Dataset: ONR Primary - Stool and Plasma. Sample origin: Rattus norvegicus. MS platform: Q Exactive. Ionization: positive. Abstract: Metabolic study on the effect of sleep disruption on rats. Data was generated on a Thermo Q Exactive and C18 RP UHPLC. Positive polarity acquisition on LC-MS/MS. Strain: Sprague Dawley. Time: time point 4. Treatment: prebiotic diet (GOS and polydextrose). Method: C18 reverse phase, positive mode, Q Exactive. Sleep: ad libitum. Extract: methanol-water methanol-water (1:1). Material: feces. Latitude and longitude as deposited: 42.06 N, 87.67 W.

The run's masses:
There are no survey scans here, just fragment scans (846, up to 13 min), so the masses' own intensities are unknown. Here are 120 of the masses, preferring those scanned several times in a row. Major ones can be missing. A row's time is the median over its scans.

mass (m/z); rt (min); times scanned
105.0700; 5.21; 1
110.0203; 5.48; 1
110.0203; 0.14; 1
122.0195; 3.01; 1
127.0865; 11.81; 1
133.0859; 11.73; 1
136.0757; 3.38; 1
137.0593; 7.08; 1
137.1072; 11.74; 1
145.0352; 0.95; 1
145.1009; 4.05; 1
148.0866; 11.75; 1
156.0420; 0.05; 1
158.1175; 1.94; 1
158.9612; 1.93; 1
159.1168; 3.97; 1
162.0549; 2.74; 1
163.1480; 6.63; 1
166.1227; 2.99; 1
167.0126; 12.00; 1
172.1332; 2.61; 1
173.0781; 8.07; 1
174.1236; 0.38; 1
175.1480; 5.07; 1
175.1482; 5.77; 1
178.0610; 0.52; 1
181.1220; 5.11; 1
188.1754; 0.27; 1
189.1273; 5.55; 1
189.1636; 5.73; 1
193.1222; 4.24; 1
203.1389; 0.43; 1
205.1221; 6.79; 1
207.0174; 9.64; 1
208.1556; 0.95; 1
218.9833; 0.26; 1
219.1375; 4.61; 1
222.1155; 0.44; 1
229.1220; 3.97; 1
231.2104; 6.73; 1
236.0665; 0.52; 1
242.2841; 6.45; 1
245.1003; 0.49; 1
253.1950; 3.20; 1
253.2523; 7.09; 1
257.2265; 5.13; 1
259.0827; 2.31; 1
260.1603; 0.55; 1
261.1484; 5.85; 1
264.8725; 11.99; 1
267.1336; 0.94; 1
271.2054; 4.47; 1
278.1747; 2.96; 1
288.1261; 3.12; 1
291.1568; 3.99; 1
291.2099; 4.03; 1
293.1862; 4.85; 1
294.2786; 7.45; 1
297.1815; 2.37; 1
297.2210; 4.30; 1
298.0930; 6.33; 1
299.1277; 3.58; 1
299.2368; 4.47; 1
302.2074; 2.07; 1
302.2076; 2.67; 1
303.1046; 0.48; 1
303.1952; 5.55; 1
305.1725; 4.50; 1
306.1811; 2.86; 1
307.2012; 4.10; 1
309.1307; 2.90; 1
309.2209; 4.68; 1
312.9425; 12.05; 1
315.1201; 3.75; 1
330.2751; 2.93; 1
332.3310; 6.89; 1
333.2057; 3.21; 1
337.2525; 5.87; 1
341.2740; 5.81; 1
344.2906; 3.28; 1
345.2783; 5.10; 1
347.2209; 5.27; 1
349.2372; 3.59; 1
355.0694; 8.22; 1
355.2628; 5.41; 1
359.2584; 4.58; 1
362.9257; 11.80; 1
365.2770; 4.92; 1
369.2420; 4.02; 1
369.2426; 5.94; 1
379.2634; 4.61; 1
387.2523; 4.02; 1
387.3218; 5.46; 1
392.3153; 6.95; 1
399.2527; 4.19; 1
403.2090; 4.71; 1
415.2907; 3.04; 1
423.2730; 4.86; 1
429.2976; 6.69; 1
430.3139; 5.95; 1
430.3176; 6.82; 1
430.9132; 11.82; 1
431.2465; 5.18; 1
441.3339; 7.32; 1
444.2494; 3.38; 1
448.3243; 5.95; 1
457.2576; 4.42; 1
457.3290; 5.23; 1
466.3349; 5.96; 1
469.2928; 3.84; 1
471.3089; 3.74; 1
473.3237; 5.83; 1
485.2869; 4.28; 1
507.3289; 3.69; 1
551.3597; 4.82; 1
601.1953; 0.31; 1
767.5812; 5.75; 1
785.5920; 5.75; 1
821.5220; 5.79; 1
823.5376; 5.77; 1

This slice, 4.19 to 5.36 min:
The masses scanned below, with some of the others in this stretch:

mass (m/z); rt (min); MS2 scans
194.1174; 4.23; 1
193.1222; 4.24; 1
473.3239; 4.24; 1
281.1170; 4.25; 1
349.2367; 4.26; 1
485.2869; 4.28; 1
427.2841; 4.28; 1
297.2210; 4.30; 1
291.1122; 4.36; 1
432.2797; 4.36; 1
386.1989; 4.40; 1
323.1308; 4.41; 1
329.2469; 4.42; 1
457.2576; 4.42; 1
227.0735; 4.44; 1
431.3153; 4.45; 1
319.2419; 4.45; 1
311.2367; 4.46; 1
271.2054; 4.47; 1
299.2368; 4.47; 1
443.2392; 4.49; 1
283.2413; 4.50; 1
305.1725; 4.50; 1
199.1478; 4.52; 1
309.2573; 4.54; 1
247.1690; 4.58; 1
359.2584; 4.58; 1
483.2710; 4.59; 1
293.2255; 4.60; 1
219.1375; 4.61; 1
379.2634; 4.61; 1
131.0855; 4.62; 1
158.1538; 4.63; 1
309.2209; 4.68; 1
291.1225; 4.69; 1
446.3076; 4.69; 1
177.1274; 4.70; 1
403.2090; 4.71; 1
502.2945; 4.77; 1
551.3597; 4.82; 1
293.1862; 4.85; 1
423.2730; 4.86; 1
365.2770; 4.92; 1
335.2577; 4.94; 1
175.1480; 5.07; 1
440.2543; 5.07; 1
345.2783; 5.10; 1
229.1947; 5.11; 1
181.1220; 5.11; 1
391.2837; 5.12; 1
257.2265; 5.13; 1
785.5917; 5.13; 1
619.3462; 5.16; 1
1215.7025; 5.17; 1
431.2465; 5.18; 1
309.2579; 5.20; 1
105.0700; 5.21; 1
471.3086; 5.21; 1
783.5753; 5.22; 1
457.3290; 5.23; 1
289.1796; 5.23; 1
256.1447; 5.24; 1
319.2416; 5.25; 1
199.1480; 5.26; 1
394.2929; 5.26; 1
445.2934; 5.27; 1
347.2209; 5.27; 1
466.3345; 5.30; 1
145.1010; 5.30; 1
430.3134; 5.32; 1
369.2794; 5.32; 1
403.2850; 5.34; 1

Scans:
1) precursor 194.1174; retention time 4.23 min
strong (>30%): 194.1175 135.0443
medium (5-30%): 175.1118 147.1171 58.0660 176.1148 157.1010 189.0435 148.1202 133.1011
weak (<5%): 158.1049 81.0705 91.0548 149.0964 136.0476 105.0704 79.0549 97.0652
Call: Ion C11H16NO2+, likely [M+H]+ of C11H15NO2; structure open. (p = 0.79).
Peaks: 194.1175 C11H16NO2+ (precursor); 149.0964 C10H13O+; 135.0443 C8H7O2+; 133.1011 C10H13+; 105.0704 C8H9+; 97.0652 C6H9O+; 91.0548 C7H7+; 81.0705 C6H9+; 79.0549 C6H7+; 58.0660 C3H8N+

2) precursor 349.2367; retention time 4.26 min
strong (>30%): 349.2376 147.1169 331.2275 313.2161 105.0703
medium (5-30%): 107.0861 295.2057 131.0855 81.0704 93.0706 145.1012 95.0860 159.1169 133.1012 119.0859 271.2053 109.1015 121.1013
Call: [M+H]+ of C21H32O4; a weak lead is Alfadolone, CC12CC(=O)C3C(CCC4CC(O)CCC43C)C1CCC2C(=O)CO or something close to it. (p = 0.68).
Possible structures for C21H32O4 [M+H]+ (probability): Alfadolone, CC12CC(=O)C3C(CCC4CC(O)CCC43C)C1CCC2C(=O)CO: 0.23; CC(=O)C1(O)CCC2C3CCC4CC(O)CCC4(C)C3C(=O)CC21C: 0.20; CC(=O)C1CCC2C3CCC4CC(O)C(O)CC4(C)C3C(=O)CC12C: 0.07; none of these: 0.50
Peaks: 349.2376 C21H33O4+ (precursor); 331.2275 C21H31O3+; 313.2161 C21H29O2+; 295.2057 C21H27O+; 271.2053 C19H27O+; 159.1169 C12H15+; 147.1169 C11H15+; 145.1012 C11H13+; 133.1012 C10H13+; 131.0855 C10H11+; 121.1013 C9H13+; 119.0859 C9H11+; 109.1015 C8H13+; 107.0861 C8H11+; 105.0703 C8H9+; 95.0860 C7H11+; 93.0706 C7H9+; 81.0704 C6H9+

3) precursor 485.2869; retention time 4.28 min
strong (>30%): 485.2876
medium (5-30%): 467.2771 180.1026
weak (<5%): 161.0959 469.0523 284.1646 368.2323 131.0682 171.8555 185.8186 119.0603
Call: Ion formula probably C27H42NaO6+. This scan alone may not settle the call.

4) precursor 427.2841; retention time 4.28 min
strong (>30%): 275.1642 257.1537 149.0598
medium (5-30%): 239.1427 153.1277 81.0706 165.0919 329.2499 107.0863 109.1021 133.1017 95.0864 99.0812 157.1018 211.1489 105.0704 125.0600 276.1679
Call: Ion formula probably C27H39O4+. (p = 0.87).
Peaks: 275.1642 C17H23O3+; 257.1537 C17H21O2+; 239.1427 C17H19O+; 211.1489 C16H19+; 165.0919 C10H13O2+; 157.1018 C12H13+; 153.1277 C10H17O+; 149.0598 C9H9O2+; 133.1017 C10H13+; 125.0600 C7H9O2+; 109.1021 C8H13+; 107.0863 C8H11+; 105.0704 C8H9+; 99.0812 C6H11O+; 95.0864 C7H11+; 81.0706 C6H9+

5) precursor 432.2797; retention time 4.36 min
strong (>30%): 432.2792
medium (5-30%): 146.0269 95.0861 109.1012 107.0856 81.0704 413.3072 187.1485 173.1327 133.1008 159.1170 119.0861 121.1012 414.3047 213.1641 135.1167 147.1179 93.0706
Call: Ion C24H40NaO5+, likely [M+Na]+ of C24H40O5; structure open. What was isolated is the M+1 isotope of that ion. (p = 0.80)

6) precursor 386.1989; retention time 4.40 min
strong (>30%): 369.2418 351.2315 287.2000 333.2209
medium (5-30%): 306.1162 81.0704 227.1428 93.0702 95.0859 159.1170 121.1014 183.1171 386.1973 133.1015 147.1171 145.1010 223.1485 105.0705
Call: By mass alone: 159.1170 C12H15+, 147.1171 C11H15+, 145.1010 C11H13+, 133.1015 C10H13+, 121.1014 C9H13+, 105.0705 C8H9+, 95.0859 C7H11+, 93.0702 C7H9+, 81.0704 C6H9+. Formula: undetermined. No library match.

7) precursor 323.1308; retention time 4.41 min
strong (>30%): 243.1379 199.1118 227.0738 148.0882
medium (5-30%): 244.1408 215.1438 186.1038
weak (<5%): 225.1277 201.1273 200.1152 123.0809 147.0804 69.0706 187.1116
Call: Candidate ion formulas, none certain: C17H23O4S+, score 0.42. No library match.

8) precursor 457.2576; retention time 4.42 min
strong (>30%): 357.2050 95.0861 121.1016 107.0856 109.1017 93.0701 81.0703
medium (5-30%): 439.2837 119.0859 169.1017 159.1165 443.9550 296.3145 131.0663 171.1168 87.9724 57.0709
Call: By mass alone: 171.1168 C13H15+, 169.1017 C13H13+, 121.1016 C9H13+, 119.0859 C9H11+, 109.1017 C8H13+, 107.0856 C8H11+, 95.0861 C7H11+, 93.0701 C7H9+, 81.0703 C6H9+. Formula: undetermined. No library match.

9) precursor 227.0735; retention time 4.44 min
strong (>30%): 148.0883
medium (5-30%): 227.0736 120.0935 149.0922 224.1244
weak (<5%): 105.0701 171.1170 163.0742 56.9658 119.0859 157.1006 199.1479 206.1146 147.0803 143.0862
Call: Candidate ion formulas, none certain: C11H15O3S+, score 0.60. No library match.

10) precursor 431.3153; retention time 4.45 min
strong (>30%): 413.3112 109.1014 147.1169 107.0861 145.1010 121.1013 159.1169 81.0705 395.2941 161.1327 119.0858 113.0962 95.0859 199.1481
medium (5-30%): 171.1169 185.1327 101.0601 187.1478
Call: The ion is C27H43O4+. (p = 1.00). Likely class: Steroids and steroid derivatives.
Peaks: 199.1481 C15H19+; 187.1478 C14H19+; 185.1327 C14H17+; 171.1169 C13H15+; 161.1327 C12H17+; 159.1169 C12H15+; 147.1169 C11H15+; 145.1010 C11H13+; 121.1013 C9H13+; 119.0858 C9H11+; 113.0962 C7H13O+; 109.1014 C8H13+; 107.0861 C8H11+; 101.0601 C5H9O2+; 95.0859 C7H11+; 81.0705 C6H9+

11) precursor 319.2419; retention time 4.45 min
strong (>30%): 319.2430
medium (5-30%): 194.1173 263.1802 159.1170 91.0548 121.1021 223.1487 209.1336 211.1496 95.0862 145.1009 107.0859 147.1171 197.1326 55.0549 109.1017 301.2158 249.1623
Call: Ion formula probably C24H31+. (p = 0.77).
Peaks: 319.2430 C24H31+ (precursor); 263.1802 C20H23+; 223.1487 C17H19+; 209.1336 C16H17+; 197.1326 C15H17+; 159.1170 C12H15+; 147.1171 C11H15+; 145.1009 C11H13+; 121.1021 C9H13+; 109.1017 C8H13+; 107.0859 C8H11+; 95.0862 C7H11+; 91.0548 C7H7+; 55.0549 C4H7+

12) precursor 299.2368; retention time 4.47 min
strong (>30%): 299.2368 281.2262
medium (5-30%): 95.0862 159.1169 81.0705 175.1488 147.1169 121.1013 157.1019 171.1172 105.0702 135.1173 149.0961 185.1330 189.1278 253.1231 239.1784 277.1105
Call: Tentatively 5beta-pregnan-3,20-dione, CC(=O)C1CCC2C3CCC4CC(=O)CCC4(C)C3CCC12C (C21H32O2, [M+H-H2O]+). (p = 0.57). Likely class: Steroids and steroid derivatives.
Possible structures (probability): 5beta-pregnan-3,20-dione, CC(=O)C1CCC2C3CCC4CC(=O)CCC4(C)C3CCC12C as [M+H-H2O]+: 0.57; C=C1C(=C)C2C3CCC4CCCCC4(C)C3CCC2(C)C1=O as [M+H]+: 0.04; C=C1CC2C3CC=C4CC(C)CCC4(C)C3CCC2(C)C1=O as [M+H]+: 0.04; CC12CCC(O)CC1CCC1C2CCC23CCC(=O)C2CCC13 as [M+H-H2O]+: 0.04; none of these: 0.31
Peaks: 299.2368 C21H31O+ (precursor); 281.2262 C21H29+; 189.1278 C13H17O+; 185.1330 C14H17+; 175.1488 C13H19+; 171.1172 C13H15+; 159.1169 C12H15+; 157.1019 C12H13+; 149.0961 C10H13O+; 147.1169 C11H15+; 135.1173 C10H15+; 121.1013 C9H13+; 105.0702 C8H9+; 95.0862 C7H11+; 81.0705 C6H9+

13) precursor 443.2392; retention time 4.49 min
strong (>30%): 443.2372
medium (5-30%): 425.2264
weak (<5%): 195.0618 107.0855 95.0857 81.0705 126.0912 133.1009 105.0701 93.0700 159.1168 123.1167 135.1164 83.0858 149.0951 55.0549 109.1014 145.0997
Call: By mass alone: 159.1168 C12H15+, 126.0912 C7H12NO+, 123.1167 C9H15+, 109.1014 C8H13+, 107.0855 C8H11+, 105.0701 C8H9+, 95.0857 C7H11+, 93.0700 C7H9+, 83.0858 C6H11+, 81.0705 C6H9+. Formula: undetermined. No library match.

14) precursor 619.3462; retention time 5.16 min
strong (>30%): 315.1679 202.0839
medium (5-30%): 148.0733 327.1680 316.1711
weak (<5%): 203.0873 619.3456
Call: Likely Stercobilinogen, CCC1C(=O)NC(Cc2[nH]c(Cc3[nH]c(CC4NC(=O)C(C)C4CC)c(C)c3CCC(=O)O)c(CCC(=O)O)c2C)C1C (C33H48N4O6, [M+Na]+). (p = 0.77).
Possible structures for C33H48N4O6 [M+Na]+ (probability): Stercobilinogen, CCC1C(=O)NC(Cc2[nH]c(Cc3[nH]c(CC4NC(=O)C(C)C4CC)c(C)c3CCC(=O)O)c(CCC(=O)O)c2C)C1C: 0.77; none of these: 0.23
Peaks: 619.3456 C33H48N4NaO6+ (precursor); 202.0839 C10H13NNaO2+; 148.0733 C7H11NNaO+

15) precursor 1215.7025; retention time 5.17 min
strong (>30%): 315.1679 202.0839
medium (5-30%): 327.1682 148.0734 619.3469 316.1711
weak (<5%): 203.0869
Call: Elutes with scan 14, and the two masses fit one molecule, C33H48N4O6, as [M+Na]+ there and [2M+Na]+ here. That would make the ion C66H96N8NaO12+.
Peaks: 148.0734 C7H11NNaO+

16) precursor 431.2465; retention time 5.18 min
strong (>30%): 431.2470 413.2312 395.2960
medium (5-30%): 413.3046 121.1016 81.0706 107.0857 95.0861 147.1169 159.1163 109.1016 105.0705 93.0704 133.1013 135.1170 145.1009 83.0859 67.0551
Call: By mass alone: 147.1169 C11H15+, 135.1170 C10H15+, 133.1013 C10H13+, 121.1016 C9H13+, 109.1016 C8H13+, 107.0857 C8H11+, 105.0705 C8H9+, 95.0861 C7H11+, 93.0704 C7H9+, 83.0859 C6H11+. Formula: undetermined. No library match.

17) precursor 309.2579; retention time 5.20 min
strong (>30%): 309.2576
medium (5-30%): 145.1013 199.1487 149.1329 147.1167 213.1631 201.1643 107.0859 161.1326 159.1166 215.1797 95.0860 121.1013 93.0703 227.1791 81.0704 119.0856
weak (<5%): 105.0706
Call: Ion C23H33+, likely [M+H-2H2O]+ of C23H36O2; structure open. (p = 0.78). Likely class: Steroids and steroid derivatives.
Peaks: 309.2576 C23H33+ (precursor); 227.1791 C17H23+; 215.1797 C16H23+; 201.1643 C15H21+; 199.1487 C15H19+; 161.1326 C12H17+; 159.1166 C12H15+; 149.1329 C11H17+; 147.1167 C11H15+; 145.1013 C11H13+; 121.1013 C9H13+; 119.0856 C9H11+; 107.0859 C8H11+; 105.0706 C8H9+; 95.0860 C7H11+; 93.0703 C7H9+; 81.0704 C6H9+

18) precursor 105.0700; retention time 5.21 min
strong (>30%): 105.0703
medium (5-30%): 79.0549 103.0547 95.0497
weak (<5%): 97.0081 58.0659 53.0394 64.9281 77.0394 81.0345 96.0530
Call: The ion is C8H9+.

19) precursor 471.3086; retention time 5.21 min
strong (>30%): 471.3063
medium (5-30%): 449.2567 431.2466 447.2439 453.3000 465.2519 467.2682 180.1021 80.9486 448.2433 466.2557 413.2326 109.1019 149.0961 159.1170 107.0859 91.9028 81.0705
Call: Ion formula probably C27H44NaO5+. This scan alone may not settle the call. Some main peaks are unassigned, so the spectrum may be mixed.

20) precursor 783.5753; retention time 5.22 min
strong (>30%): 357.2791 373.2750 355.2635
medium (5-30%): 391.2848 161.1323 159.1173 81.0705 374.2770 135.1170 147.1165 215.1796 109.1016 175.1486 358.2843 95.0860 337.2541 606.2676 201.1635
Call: Ion formula probably C48H79O8+. This spectrum alone may not be enough to confirm it. (p = 0.57).
Possible structures for C48H78O8 [M+H]+ (probability): CC(CCC(=O)O)C1CCC2C3C(O)CC4CC(OC(=O)CCC(C)C5CCC6C7C(O)CC8CC(O)CCC8(C)C7CC(O)C56C)CCC4(C)C3CCC12C: 0.19; CC(CCC(=O)OC1CCC2(C)C(C1)CC(O)C1C2CC(O)C2(C)C(C(C)CCC(=O)O)CCC12)C1CCC2C3CCC4CC(O)CCC4(C)C3CC(O)C12C: 0.10; CC(CCC(=O)OC(=O)CCC(C)C1CCC2C3C(O)CC4CC(O)CCC4(C)C3CC(O)C12C)C1CCC2C3C(O)CC4CC(O)CCC4(C)C3CCC12C: 0.07; CC(CCC(=O)OC1CCC2(C)C(C1)CC(O)C1C2CC(O)C2(C)C(C(C)CCC(=O)O)CCC12)C1CCC2C3C(O)CC4CC(O)CCC4(C)C3CCC12C: 0.06; none of these: 0.58
Peaks: 391.2848 C24H39O4+; 373.2750 C24H37O3+; 357.2791 C24H37O2+; 355.2635 C24H35O2+; 337.2541 C24H33O+; 215.1796 C16H23+; 201.1635 C15H21+; 175.1486 C13H19+; 161.1323 C12H17+; 159.1173 C12H15+; 147.1165 C11H15+; 135.1170 C10H15+; 109.1016 C8H13+; 95.0860 C7H11+; 81.0705 C6H9+

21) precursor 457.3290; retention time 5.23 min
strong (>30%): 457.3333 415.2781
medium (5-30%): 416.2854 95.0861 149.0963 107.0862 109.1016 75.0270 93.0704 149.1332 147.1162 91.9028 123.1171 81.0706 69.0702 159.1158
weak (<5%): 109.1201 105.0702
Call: By mass alone: 149.1332 C11H17+, 149.0963 C10H13O+, 123.1171 C9H15+, 109.1016 C8H13+, 107.0862 C8H11+, 105.0702 C8H9+, 95.0861 C7H11+, 93.0704 C7H9+, 69.0702 C5H9+. Formula: undetermined. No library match.

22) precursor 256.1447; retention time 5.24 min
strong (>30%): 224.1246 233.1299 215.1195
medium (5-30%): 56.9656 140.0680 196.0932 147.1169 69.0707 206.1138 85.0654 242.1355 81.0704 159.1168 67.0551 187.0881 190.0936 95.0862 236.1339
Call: By mass alone: 159.1168 C12H15+, 147.1169 C11H15+, 95.0862 C7H11+, 81.0704 C6H9+. Formula: undetermined. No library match.

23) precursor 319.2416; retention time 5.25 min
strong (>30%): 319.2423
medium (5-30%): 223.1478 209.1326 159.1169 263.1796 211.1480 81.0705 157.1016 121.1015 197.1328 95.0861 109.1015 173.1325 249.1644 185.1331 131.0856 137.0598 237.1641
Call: Ion formula probably C24H31+. (p = 0.77).
Peaks: 319.2423 C24H31+ (precursor); 263.1796 C20H23+; 249.1644 C19H21+; 237.1641 C18H21+; 223.1478 C17H19+; 211.1480 C16H19+; 209.1326 C16H17+; 197.1328 C15H17+; 185.1331 C14H17+; 173.1325 C13H17+; 159.1169 C12H15+; 157.1016 C12H13+; 131.0856 C10H11+; 121.1015 C9H13+; 109.1015 C8H13+; 95.0861 C7H11+; 81.0705 C6H9+

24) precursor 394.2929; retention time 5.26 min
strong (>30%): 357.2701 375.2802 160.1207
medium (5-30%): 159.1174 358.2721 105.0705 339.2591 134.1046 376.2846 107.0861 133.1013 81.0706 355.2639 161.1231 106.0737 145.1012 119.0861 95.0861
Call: By mass alone: 159.1174 C12H15+, 145.1012 C11H13+, 133.1013 C10H13+, 119.0861 C9H11+, 107.0861 C8H11+, 105.0705 C8H9+, 95.0861 C7H11+. Formula: undetermined. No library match.

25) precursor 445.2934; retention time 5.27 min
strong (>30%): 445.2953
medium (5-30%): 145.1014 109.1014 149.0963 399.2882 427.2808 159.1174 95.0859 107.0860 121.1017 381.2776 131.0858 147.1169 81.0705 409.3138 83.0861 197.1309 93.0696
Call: Ion formula probably C27H41O5+. (p = 0.57).
Peaks: 445.2953 C27H41O5+ (precursor); 159.1174 C12H15+; 149.0963 C10H13O+; 147.1169 C11H15+; 145.1014 C11H13+; 131.0858 C10H11+; 121.1017 C9H13+; 109.1014 C8H13+; 107.0860 C8H11+; 95.0859 C7H11+; 93.0696 C7H9+; 83.0861 C6H11+; 81.0705 C6H9+

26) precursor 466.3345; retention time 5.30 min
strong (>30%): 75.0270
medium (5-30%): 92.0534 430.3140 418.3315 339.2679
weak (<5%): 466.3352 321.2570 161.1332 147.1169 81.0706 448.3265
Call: [M+H]+ of C27H47NO3S; a weak lead is CSCCNC(=O)CCC(C)C1CCC2C3CCC4CC(O)CCC4(C)C3CC(O)C12C or something close to it. (p = 0.52). Likely class: Steroids and steroid derivatives.
Possible structures for C27H47NO3S [M+H]+ (probability): CSCCNC(=O)CCC(C)C1CCC2C3CCC4CC(O)CCC4(C)C3CC(O)C12C: 0.31; CSCCNC(=O)CCC(C)C1CCC2C3C(O)CC4CC(O)CCC4(C)C3CCC12C: 0.19; none of these: 0.50
Peaks: 466.3352 C27H48NO3S+ (precursor); 430.3140 C27H44NOS+; 418.3315 C26H44NO3+; 92.0534 C3H10NS+; 75.0270 C3H7S+

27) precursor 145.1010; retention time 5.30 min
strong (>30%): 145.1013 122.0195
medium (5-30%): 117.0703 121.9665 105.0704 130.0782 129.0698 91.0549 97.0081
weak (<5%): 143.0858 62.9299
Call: The ion is C11H13+.

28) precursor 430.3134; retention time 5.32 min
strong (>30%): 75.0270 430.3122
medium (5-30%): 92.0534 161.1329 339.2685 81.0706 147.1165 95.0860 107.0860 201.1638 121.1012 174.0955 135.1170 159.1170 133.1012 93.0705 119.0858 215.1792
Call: Elutes with scan 26, and together they fit one molecule, C27H47NO3S, as [M+H]+ there and [M+H-2H2O]+ here. The ion is then C27H44NOS+.
Possible structures for C27H47NO3S [M+H-2H2O]+ (probability): CSCCNC(=O)CCC(C)C1CCC2C3C(O)CC4CC(O)CCC4(C)C3CCC12C: 0.24; CSCCNC(=O)CCC(C)C1CCC2C3CC(O)C4CC(O)CCC4(C)C3CCC12C (in silico): 0.11; CSCCNC(=O)CCC(C)C1CCC2C3CCC4CC(O)CCC4(C)C3CC(O)C12C: 0.04; none of these: 0.61
Peaks: 430.3122 C27H44NOS+ (precursor); 339.2685 C24H35O+; 215.1792 C16H23+; 201.1638 C15H21+; 174.0955 C8H16NOS+; 161.1329 C12H17+; 159.1170 C12H15+; 147.1165 C11H15+; 135.1170 C10H15+; 133.1012 C10H13+; 121.1012 C9H13+; 119.0858 C9H11+; 107.0860 C8H11+; 95.0860 C7H11+; 93.0705 C7H9+; 92.0534 C3H10NS+; 81.0706 C6H9+; 75.0270 C3H7S+

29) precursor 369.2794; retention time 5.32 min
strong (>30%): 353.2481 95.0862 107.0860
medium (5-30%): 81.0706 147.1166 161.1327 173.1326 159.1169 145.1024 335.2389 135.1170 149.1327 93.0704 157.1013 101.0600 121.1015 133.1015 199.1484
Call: By mass alone: 173.1326 C13H17+, 161.1327 C12H17+, 159.1169 C12H15+, 157.1013 C12H13+, 149.1327 C11H17+, 135.1170 C10H15+, 133.1015 C10H13+, 121.1015 C9H13+, 107.0860 C8H11+, 101.0600 C5H9O2+, 95.0862 C7H11+, 93.0704 C7H9+. Candidate ion formulas, none certain: C25H37O2+, score 0.29. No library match.

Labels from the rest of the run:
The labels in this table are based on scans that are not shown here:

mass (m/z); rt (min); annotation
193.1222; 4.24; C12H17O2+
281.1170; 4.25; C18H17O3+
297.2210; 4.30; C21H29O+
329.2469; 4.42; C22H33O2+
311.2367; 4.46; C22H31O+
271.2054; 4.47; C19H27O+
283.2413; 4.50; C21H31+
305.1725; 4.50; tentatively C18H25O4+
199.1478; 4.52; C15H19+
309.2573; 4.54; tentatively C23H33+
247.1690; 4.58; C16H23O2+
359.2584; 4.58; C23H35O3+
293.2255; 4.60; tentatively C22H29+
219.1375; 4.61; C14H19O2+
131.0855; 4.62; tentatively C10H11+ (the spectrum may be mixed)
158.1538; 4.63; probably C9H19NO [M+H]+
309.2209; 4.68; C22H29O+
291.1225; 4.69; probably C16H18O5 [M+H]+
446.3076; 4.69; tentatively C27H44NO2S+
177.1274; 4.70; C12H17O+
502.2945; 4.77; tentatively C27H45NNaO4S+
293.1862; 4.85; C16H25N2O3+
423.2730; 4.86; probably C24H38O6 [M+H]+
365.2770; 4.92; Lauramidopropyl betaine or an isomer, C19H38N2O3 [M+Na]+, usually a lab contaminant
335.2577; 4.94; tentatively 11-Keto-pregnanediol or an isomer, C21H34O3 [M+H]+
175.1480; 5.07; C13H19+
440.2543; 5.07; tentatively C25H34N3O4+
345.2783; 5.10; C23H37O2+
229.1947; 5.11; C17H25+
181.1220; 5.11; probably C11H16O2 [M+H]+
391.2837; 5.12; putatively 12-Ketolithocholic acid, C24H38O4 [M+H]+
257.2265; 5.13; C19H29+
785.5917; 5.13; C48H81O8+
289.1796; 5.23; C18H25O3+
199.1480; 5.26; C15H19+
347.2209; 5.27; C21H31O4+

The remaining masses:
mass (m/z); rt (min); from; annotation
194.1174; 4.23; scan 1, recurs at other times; probably C11H15NO2 [M+H]+ (perhaps background, or a peak's tail)
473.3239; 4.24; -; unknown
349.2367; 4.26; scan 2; tentatively Alfadolone or an isomer, C21H32O4 [M+H]+
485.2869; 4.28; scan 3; tentatively C27H42NaO6+
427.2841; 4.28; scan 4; tentatively C27H39O4+
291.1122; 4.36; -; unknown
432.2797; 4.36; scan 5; perhaps an isotope peak of C24H40NaO5+
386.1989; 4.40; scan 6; unknown
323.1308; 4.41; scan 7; unknown
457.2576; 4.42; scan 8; unknown
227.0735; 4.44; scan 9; unknown
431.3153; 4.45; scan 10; C27H43O4+
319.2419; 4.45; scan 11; tentatively C24H31+
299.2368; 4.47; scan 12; tentatively 5beta-pregnan-3,20-dione, C21H32O2 [M+H-H2O]+
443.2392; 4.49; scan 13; unknown
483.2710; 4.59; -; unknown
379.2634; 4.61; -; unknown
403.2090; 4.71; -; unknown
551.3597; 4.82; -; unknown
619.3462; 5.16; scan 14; likely Stercobilinogen, C33H48N4O6 [M+Na]+
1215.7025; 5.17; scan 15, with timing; probably [2M+Na]+ of the molecule that gives 619.3462 (likely Stercobilinogen)
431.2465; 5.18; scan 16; unknown
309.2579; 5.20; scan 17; probably C23H36O2 [M+H-2H2O]+
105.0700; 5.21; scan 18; probably C8H9+
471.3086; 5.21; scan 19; tentatively C27H44NaO5+ (the spectrum may be mixed)
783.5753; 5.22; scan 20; tentatively C48H79O8+
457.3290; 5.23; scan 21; unknown
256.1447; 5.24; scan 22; unknown
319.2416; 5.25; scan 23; tentatively C24H31+
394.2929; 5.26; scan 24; unknown
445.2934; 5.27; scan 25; tentatively C27H41O5+
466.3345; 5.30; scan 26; tentatively CSCCNC(=O)CCC(C)C1CCC2C3CCC4CC(O)CCC4(C)C3CC(O)C12C or an isomer, C27H47NO3S [M+H]+
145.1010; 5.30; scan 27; probably C11H13+
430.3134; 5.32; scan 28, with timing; probably [M+H-2H2O]+ of the molecule that gives 466.3345 (C27H47NO3S)
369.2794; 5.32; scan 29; unknown
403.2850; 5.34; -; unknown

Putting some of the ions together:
- At 5.16 min, 2 masses probably come from one molecule, likely Stercobilinogen (C33H48N4O6): 619.3462 [M+Na]+ and 1215.7025 [2M+Na]+.
- At 5.30 min, 2 masses probably come from one molecule, tentatively CSCCNC(=O)CCC(C)C1CCC2C3CCC4CC(O)CCC4(C)C3CC(O)C12C or an isomer (C27H47NO3S): 466.3345 [M+H]+ and 430.3134 [M+H-2H2O]+.